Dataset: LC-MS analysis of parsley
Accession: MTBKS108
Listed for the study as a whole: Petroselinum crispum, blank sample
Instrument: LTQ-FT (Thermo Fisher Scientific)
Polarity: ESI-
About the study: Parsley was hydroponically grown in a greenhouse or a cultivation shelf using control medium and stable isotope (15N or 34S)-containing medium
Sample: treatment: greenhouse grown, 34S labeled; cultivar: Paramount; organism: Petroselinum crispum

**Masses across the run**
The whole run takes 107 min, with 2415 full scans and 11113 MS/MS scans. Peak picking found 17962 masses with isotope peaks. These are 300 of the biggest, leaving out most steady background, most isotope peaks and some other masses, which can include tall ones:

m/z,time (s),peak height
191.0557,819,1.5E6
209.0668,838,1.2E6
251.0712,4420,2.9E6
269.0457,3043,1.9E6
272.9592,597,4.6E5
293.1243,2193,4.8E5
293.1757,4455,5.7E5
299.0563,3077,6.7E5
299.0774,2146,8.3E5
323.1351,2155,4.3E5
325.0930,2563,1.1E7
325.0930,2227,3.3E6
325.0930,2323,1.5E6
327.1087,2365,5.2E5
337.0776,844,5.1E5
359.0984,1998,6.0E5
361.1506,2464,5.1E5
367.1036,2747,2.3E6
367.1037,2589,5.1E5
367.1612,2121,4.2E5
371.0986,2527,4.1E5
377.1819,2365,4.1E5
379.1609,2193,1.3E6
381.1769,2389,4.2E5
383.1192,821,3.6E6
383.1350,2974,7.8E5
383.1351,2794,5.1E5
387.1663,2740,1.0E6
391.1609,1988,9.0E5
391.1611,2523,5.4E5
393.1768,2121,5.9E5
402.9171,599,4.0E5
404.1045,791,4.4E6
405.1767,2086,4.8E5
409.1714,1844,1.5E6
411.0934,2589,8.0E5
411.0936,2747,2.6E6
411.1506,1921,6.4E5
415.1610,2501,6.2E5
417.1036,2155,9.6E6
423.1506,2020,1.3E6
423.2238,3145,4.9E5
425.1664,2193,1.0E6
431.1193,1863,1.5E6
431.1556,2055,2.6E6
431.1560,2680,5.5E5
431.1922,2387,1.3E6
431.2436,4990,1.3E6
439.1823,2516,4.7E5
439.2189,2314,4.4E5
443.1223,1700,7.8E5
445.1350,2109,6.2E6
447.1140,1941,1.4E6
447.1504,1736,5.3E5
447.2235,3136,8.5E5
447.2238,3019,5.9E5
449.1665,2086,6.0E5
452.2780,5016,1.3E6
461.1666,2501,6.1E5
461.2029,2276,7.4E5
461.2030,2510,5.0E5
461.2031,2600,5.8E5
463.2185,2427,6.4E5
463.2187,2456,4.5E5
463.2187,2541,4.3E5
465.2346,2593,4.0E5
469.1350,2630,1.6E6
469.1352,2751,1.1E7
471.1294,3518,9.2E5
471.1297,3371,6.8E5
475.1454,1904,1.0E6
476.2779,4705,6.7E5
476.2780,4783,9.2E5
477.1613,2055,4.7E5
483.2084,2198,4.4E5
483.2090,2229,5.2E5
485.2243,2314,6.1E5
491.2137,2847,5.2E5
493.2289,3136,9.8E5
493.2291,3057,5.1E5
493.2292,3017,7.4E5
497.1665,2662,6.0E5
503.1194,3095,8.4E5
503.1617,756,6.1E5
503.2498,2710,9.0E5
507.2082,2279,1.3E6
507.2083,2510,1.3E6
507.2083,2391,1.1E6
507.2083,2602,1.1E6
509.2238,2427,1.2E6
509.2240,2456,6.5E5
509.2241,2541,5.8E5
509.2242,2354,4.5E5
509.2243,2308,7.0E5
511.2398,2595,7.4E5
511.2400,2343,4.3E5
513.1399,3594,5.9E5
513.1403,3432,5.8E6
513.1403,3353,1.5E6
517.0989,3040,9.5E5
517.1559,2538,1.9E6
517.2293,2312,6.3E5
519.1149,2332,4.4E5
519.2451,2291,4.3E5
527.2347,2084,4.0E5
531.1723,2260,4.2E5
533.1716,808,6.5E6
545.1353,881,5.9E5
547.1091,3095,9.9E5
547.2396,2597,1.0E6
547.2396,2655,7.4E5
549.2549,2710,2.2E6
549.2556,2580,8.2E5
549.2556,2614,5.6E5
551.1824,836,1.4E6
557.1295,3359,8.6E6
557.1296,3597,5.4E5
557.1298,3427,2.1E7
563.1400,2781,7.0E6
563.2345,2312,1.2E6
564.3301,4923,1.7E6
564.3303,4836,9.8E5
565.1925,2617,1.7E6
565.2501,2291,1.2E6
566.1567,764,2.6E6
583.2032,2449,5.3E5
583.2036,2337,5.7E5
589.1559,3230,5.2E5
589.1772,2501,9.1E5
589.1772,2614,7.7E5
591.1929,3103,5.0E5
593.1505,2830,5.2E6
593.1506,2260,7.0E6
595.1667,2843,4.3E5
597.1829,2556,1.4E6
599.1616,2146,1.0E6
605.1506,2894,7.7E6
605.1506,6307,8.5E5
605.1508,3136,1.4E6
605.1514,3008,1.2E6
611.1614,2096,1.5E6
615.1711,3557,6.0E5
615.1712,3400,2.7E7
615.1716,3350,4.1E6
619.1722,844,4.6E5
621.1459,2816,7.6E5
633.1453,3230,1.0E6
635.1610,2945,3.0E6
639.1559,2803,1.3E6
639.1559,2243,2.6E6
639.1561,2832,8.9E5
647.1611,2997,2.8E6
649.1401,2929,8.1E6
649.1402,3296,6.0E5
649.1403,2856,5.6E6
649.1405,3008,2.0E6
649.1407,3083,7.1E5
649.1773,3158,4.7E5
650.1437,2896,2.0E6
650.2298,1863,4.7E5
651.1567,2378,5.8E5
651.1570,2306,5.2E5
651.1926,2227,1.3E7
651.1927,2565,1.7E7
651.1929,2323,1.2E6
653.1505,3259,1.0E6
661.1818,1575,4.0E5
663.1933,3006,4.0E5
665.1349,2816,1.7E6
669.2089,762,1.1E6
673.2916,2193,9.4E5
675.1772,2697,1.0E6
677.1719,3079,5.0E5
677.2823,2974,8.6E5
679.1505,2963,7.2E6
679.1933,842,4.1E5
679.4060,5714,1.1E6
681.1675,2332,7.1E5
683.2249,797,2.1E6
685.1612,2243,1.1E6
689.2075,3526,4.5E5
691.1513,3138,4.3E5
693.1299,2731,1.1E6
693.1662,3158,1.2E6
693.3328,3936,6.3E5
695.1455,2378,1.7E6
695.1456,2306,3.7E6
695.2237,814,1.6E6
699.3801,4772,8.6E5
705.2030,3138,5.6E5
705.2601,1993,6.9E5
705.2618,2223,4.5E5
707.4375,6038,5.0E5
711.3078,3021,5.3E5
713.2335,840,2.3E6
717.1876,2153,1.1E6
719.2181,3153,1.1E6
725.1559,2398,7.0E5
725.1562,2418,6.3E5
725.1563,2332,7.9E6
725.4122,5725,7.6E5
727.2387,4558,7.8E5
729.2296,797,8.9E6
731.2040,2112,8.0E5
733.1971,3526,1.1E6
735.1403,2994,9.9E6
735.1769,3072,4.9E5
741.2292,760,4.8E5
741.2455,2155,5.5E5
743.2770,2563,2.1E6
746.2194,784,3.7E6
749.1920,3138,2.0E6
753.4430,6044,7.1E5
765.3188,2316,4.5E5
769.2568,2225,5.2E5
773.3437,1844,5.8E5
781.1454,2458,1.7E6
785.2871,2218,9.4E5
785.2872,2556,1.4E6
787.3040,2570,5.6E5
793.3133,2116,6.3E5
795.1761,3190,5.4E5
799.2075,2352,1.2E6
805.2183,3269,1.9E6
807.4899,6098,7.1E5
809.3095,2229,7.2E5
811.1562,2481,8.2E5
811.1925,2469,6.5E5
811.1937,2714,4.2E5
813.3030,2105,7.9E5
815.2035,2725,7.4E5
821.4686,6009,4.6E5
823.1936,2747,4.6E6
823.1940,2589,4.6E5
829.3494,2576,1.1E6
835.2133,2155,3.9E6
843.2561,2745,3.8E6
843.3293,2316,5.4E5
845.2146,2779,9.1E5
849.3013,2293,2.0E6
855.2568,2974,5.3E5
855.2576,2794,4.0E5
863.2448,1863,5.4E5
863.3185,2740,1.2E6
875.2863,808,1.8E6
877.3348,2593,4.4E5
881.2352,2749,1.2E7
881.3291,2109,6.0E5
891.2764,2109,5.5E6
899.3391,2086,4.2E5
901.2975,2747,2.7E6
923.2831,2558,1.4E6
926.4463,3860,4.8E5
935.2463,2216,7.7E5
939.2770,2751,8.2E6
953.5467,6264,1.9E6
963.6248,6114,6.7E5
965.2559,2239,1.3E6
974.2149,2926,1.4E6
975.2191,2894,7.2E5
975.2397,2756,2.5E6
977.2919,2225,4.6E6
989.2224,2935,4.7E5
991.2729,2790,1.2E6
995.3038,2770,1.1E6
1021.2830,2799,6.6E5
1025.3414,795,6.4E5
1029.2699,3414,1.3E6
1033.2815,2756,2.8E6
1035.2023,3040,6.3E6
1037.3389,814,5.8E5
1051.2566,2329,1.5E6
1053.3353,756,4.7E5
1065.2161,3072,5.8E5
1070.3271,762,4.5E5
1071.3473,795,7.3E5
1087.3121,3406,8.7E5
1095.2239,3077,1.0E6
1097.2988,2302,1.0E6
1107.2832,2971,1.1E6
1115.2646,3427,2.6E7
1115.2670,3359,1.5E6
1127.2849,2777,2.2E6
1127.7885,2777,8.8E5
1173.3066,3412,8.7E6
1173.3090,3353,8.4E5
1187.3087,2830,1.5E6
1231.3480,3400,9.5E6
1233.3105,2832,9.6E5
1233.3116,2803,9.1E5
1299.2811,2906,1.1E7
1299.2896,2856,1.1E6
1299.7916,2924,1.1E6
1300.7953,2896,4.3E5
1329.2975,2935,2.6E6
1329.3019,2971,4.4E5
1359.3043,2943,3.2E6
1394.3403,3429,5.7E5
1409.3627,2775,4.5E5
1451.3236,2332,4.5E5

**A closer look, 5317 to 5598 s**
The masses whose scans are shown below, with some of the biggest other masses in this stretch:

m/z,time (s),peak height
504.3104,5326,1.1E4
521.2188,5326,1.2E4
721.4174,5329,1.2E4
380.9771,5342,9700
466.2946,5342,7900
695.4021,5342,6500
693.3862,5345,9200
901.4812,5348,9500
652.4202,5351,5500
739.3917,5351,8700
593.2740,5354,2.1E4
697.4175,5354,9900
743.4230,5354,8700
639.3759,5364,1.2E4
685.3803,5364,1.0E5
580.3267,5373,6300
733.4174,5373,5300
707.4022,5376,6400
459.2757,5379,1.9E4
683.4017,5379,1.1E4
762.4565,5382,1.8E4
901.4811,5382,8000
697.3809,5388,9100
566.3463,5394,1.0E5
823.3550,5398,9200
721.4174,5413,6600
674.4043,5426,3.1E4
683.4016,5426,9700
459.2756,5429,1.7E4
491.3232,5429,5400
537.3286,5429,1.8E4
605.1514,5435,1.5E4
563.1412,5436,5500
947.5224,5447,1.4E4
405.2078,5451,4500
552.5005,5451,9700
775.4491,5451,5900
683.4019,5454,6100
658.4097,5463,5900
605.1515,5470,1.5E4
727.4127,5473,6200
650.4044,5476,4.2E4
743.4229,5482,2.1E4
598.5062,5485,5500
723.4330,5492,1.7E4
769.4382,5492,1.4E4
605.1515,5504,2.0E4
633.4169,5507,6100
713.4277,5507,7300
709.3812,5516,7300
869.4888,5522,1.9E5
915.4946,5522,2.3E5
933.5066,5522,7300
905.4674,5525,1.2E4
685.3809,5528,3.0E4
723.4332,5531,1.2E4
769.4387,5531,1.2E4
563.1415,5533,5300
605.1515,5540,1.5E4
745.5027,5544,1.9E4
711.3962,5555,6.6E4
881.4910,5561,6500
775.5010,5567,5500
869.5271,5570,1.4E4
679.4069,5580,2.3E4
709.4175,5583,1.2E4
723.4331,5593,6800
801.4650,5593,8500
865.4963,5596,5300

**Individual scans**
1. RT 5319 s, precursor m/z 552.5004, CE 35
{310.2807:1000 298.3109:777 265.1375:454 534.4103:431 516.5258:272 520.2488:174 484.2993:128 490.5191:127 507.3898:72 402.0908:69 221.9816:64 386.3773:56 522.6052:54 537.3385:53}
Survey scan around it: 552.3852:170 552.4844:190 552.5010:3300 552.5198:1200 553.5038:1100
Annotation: Ion formula probably C34H66NO4-. This scan alone may not settle the call. Much of the strong signal is not assigned to this ion.

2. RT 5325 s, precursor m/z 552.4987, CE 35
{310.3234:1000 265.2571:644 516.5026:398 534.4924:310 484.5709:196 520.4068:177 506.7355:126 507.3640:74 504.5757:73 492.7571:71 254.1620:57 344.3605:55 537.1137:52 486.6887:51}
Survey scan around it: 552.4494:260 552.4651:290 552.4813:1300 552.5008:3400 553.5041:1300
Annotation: Ion formula probably C34H66NO4-.

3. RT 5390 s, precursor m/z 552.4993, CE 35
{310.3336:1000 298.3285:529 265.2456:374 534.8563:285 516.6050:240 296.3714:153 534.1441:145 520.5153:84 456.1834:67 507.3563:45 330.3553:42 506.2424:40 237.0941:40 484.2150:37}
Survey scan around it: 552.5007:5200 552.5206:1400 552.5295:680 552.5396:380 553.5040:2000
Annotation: Ion formula probably C34H66NO4-. This scan alone may not settle the call. Much of the strong signal is not assigned to this ion.

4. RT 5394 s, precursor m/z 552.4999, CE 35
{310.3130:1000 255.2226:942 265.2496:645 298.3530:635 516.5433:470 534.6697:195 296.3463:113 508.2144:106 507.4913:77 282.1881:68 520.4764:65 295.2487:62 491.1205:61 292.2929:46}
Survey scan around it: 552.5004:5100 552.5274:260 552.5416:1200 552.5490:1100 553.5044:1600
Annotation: Ion formula probably C34H66NO4-.

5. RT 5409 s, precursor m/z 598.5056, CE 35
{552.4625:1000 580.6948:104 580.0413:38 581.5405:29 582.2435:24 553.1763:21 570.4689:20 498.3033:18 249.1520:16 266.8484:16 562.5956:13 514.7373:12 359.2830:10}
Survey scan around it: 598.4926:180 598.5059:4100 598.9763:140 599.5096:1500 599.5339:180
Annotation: Ion formula probably C35H68NO6-. Confidence 0.55.
Annotated peaks: 552.4625: C33H62NO5- (loss of C2H6O)

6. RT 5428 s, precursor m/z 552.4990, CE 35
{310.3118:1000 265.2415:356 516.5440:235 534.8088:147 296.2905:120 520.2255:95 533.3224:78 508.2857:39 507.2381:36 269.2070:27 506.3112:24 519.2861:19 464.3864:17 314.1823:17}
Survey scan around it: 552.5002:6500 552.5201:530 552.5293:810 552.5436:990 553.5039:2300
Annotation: Ion formula probably C34H66NO4-. Confidence 0.59.
Annotated peaks: 310.3118: C20H40NO-

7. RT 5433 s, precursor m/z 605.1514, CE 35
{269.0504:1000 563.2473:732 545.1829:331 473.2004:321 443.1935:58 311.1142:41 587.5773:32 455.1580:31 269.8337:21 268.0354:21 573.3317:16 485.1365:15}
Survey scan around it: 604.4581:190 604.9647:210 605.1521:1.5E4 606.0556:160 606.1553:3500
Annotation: Ion formula probably C28H29O15-. This scan alone may not settle the call. Much of the strong signal is not assigned to this ion.

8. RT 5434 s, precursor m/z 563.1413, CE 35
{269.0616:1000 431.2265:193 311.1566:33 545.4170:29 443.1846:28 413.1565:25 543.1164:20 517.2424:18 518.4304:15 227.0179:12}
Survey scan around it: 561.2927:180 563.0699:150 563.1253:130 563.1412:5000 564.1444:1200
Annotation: C26H27O14-; most likely C26H28O14 as [M-H]-. No structure assigned. This scan alone may not settle the call. Confidence 0.90.
Possible structures for C26H28O14 [M-H]- (probability): Apiin, O=c1cc(-c2ccc(O)cc2)oc2cc(OC3OC(CO)C(O)C(O)C3OC3OCC(O)(CO)C3O)cc(O)c12 (29%); 7-O-[beta-arabinopyranosyl-(1->6)-glucosyl]apigenin, O=c1cc(-c2ccc(O)cc2)oc2cc(OC3OC(COC4OCC(O)C(O)C4O)C(O)C(O)C3O)cc(O)c12 (4%); Ambocin, O=c1c(-c2ccc(O)cc2)coc2cc(OC3OC(COC4OCC(O)(CO)C4O)C(O)C(O)C3O)cc(O)c12 (3%); O=c1cc(-c2ccc(O)cc2)oc2cc(OC3OC(CO)C(OC4OCC(O)(CO)C4O)C(O)C3O)cc(O)c12 (3%); O=c1cc(-c2ccc(O)cc2)oc2cc(OC3OC(CO)C(O)C(O)C3OC3OCC(O)C(O)C3O)cc(O)c12 (3%); other (58%)

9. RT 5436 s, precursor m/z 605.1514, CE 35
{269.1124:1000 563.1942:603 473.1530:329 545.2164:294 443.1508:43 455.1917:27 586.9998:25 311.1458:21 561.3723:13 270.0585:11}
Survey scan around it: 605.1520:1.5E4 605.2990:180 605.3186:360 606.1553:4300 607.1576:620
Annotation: Ion formula probably C28H29O15-. This scan alone may not settle the call. Much of the strong signal is not assigned to this ion.

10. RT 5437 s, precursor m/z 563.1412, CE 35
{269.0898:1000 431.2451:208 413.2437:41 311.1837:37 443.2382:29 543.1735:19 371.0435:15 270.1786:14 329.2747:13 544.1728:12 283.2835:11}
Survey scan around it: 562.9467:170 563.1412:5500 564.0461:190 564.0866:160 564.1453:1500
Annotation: Composition C26H27O14-; not identified further. This scan alone may not settle the call.

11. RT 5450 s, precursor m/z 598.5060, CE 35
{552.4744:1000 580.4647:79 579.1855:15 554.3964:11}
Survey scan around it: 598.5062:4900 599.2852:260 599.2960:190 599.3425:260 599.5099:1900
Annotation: Ion formula probably C35H68NO6-. Confidence 0.50.

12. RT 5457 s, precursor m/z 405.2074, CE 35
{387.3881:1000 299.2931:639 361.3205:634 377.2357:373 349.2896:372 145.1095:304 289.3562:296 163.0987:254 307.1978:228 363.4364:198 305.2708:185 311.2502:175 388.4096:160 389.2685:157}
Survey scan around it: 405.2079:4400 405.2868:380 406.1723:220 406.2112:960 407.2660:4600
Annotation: No confident match or formula.

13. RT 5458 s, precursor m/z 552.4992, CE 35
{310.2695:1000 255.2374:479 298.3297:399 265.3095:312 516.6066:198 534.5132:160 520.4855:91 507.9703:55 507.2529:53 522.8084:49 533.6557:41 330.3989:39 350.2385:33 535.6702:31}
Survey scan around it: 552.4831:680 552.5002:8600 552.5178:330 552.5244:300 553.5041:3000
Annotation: Ion formula probably C34H66NO4-. Much of the strong signal is not assigned to this ion.

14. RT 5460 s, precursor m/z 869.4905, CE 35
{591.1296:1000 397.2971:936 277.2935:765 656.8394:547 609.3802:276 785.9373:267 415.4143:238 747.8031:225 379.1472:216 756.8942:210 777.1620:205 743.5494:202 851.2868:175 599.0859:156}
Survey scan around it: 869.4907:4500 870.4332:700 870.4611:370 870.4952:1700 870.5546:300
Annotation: Ion formula probably C45H73O16-. This scan alone may not settle the call. Much of the strong signal is not assigned to this ion.

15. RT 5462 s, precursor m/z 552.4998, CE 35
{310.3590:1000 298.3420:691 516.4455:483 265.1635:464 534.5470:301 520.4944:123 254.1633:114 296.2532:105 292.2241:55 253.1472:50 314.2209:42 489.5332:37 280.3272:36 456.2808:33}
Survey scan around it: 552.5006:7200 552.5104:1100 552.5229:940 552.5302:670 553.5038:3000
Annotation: Ion formula probably C34H66NO4-. Much of the strong signal is not assigned to this ion.

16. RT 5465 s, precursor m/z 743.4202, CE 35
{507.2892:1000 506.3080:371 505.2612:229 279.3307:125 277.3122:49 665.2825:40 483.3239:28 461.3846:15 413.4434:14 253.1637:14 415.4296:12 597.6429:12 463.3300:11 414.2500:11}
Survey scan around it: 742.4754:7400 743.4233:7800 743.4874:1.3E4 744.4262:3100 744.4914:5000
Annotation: Candidate ion formulas, none certain: C32H64N4O13P- 0.26. The spectrum may be mixed.

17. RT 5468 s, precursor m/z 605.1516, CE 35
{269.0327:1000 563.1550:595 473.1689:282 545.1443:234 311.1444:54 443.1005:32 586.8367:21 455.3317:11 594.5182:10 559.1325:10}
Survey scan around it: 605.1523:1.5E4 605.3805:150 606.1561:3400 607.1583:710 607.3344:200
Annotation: Ion formula probably C28H29O15-. This scan alone may not settle the call. Much of the strong signal is not assigned to this ion.

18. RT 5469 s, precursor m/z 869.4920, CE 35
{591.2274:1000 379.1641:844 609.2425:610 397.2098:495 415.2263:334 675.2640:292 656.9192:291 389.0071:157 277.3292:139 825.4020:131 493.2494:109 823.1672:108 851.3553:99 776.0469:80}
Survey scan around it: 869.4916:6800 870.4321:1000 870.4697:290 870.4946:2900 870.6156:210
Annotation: Ion formula probably C45H73O16-. This scan alone may not settle the call. Confidence 0.76.
Annotated peaks: 609.2425: C26H41O16-; 591.2274: C26H39O15-; 493.2494: C19H41O14-; 415.2263: C28H31O3-; 397.2098: C17H33O10-

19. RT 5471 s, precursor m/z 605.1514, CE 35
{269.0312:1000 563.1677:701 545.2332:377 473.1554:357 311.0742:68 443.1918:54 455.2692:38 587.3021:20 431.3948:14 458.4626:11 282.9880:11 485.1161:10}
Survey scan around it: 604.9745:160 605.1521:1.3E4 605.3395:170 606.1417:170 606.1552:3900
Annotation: Ion formula probably C28H29O15-. This scan alone may not settle the call. Much of the strong signal is not assigned to this ion.

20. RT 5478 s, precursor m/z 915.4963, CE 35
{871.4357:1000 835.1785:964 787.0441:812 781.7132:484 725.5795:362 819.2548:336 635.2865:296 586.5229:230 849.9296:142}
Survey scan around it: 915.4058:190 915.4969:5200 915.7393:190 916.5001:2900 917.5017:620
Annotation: This mass peaks at the same time as that of scan 14, and the two masses fit one molecule, C45H74O16, as [M-H]- there and [M+HCOO]- here. The ion is then C46H75O18-.

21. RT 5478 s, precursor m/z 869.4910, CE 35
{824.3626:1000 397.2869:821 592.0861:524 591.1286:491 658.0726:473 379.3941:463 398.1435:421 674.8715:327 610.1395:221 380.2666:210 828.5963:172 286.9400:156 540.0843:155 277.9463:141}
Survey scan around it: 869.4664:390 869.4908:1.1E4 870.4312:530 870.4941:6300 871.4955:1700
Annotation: Ion formula probably C45H73O16-. This scan alone may not settle the call. Much of the strong signal is not assigned to this ion.

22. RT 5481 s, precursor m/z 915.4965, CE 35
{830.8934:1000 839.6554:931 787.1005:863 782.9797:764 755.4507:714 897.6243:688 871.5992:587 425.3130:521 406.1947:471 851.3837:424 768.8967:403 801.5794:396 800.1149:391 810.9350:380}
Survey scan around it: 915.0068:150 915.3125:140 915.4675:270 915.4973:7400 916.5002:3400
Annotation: This mass peaks at the same time as that of scan 14, and the two masses fit one molecule, C45H74O16, as [M-H]- there and [M+HCOO]- here. That would make the ion C46H75O18-.

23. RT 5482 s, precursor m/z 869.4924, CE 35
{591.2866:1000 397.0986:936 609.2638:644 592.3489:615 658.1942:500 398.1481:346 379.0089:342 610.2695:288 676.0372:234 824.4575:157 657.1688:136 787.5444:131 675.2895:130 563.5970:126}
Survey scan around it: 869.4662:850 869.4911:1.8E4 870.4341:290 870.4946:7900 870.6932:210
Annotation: Ion formula probably C45H73O16-. This scan alone may not settle the call. Confidence 0.76.
Annotated peaks: 824.4575: C43H68O15-•; 675.2895: C31H47O16-; 592.3489: C29H52O12-•; 591.2866: C24H47O16-; 397.0986: C14H21O13-

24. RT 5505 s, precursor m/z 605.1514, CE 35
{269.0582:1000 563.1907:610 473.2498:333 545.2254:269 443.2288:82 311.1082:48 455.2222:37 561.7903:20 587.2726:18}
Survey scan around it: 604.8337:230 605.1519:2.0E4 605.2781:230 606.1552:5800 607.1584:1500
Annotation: Ion formula probably C28H29O15-. This scan alone may not settle the call. Much of the strong signal is not assigned to this ion.

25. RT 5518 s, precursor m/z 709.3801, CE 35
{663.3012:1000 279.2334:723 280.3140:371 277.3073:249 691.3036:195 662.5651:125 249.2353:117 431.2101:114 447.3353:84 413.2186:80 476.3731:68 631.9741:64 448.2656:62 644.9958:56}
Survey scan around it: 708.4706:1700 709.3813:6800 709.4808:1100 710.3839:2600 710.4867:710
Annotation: Ion formula probably C37H57O13-. Much of the strong signal is not assigned to this ion.

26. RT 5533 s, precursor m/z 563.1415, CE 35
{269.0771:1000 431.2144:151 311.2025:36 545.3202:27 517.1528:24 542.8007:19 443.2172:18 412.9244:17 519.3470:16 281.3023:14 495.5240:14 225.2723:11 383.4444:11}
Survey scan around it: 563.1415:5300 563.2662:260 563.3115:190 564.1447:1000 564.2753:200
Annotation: Composition C26H27O14-; not identified further. This scan alone may not settle the call. Much of the strong signal is not assigned to this ion.

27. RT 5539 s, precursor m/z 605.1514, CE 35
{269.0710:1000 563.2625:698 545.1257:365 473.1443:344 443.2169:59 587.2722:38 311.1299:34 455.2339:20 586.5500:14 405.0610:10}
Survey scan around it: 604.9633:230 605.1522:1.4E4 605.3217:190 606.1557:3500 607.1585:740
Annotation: Ion formula probably C28H29O15-. This scan alone may not settle the call. Much of the strong signal is not assigned to this ion.

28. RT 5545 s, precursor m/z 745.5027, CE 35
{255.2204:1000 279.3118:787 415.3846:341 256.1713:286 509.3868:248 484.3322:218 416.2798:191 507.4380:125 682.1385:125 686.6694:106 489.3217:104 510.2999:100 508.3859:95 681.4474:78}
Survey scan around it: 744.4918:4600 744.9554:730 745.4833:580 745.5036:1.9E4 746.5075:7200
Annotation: Composition C40H74O10P-; not identified further. This scan alone may not settle the call. Much of the strong signal is not assigned to this ion.

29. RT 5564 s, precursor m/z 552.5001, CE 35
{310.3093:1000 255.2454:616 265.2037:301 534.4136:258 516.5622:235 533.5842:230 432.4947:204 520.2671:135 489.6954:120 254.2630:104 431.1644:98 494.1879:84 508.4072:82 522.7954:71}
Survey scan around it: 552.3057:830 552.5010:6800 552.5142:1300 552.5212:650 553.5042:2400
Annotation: Ion formula probably C34H66NO4-.

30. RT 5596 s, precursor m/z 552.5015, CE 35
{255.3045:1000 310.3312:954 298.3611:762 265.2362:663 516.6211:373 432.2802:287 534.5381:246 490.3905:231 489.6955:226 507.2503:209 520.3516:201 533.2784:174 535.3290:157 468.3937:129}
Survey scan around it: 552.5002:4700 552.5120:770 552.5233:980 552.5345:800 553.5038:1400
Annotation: Ion formula probably C34H66NO4-. This scan alone may not settle the call. Much of the strong signal is not assigned to this ion.

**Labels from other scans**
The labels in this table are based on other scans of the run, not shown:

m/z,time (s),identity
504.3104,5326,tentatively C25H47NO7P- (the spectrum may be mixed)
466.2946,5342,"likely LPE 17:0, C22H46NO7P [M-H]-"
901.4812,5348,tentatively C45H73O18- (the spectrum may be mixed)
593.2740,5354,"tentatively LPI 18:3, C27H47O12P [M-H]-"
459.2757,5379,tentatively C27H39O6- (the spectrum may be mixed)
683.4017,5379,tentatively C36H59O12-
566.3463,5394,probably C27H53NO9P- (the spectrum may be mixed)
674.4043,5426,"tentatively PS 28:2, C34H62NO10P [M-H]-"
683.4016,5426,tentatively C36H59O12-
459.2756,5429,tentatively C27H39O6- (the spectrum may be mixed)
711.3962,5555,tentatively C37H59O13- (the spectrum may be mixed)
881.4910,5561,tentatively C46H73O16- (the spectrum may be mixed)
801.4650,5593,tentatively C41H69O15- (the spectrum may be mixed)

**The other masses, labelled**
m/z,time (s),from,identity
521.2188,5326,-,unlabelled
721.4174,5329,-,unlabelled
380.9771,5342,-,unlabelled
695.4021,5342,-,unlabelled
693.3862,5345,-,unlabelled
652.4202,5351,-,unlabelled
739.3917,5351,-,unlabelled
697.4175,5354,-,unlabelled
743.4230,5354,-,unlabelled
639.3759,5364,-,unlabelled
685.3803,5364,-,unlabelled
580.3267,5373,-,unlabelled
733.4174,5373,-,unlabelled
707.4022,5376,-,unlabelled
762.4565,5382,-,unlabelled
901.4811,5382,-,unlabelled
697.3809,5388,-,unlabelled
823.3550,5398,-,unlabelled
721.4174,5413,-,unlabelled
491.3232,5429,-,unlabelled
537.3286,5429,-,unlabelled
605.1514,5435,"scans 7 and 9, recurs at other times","tentatively C28H29O15- (the spectrum may be mixed) (perhaps background, or a peak's tail)"
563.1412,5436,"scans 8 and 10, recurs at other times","probably C26H28O14 [M-H]- (perhaps background, or a peak's tail)"
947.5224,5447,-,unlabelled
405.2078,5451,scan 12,unlabelled
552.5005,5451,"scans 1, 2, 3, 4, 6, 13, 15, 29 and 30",tentatively C34H66NO4- (the spectrum may be mixed)
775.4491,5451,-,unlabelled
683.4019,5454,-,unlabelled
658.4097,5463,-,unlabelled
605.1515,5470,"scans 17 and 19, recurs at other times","tentatively C28H29O15- (the spectrum may be mixed) (perhaps background, or a peak's tail)"
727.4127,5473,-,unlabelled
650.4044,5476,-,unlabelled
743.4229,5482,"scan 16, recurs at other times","unlabelled (perhaps background, or a peak's tail)"
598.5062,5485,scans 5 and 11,tentatively C35H68NO6-
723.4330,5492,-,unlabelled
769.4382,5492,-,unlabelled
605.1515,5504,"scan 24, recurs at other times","tentatively C28H29O15- (the spectrum may be mixed) (perhaps background, or a peak's tail)"
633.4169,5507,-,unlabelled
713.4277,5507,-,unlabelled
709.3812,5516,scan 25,tentatively C37H57O13- (the spectrum may be mixed)
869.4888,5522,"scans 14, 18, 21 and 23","tentatively C45H73O16- (the spectrum may be mixed), which with 915.4946 and 905.4674 fits [M-H]- of C45H74O16"
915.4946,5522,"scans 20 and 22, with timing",probably [M+HCOO]- of the molecule that gives 869.4888 (tentatively C45H74O16)
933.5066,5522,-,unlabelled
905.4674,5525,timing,probably [M+Cl]- of the molecule that gives 869.4888 (tentatively C45H74O16)
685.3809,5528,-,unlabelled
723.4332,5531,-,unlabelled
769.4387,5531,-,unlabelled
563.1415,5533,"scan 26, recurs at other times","probably C26H27O14- (the spectrum may be mixed) (perhaps background, or a peak's tail)"
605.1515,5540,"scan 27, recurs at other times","tentatively C28H29O15- (the spectrum may be mixed) (perhaps background, or a peak's tail)"
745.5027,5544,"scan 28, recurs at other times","probably C40H74O10P- (the spectrum may be mixed) (perhaps background, or a peak's tail)"
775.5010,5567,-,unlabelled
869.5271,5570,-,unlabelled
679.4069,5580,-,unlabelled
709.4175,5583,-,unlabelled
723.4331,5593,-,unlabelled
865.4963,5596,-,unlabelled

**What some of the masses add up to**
- At 5522 s, 3 masses probably come from one molecule, C45H74O16: 869.4888 [M-H]-, 915.4946 [M+HCOO]- and 905.4674 [M+Cl]-.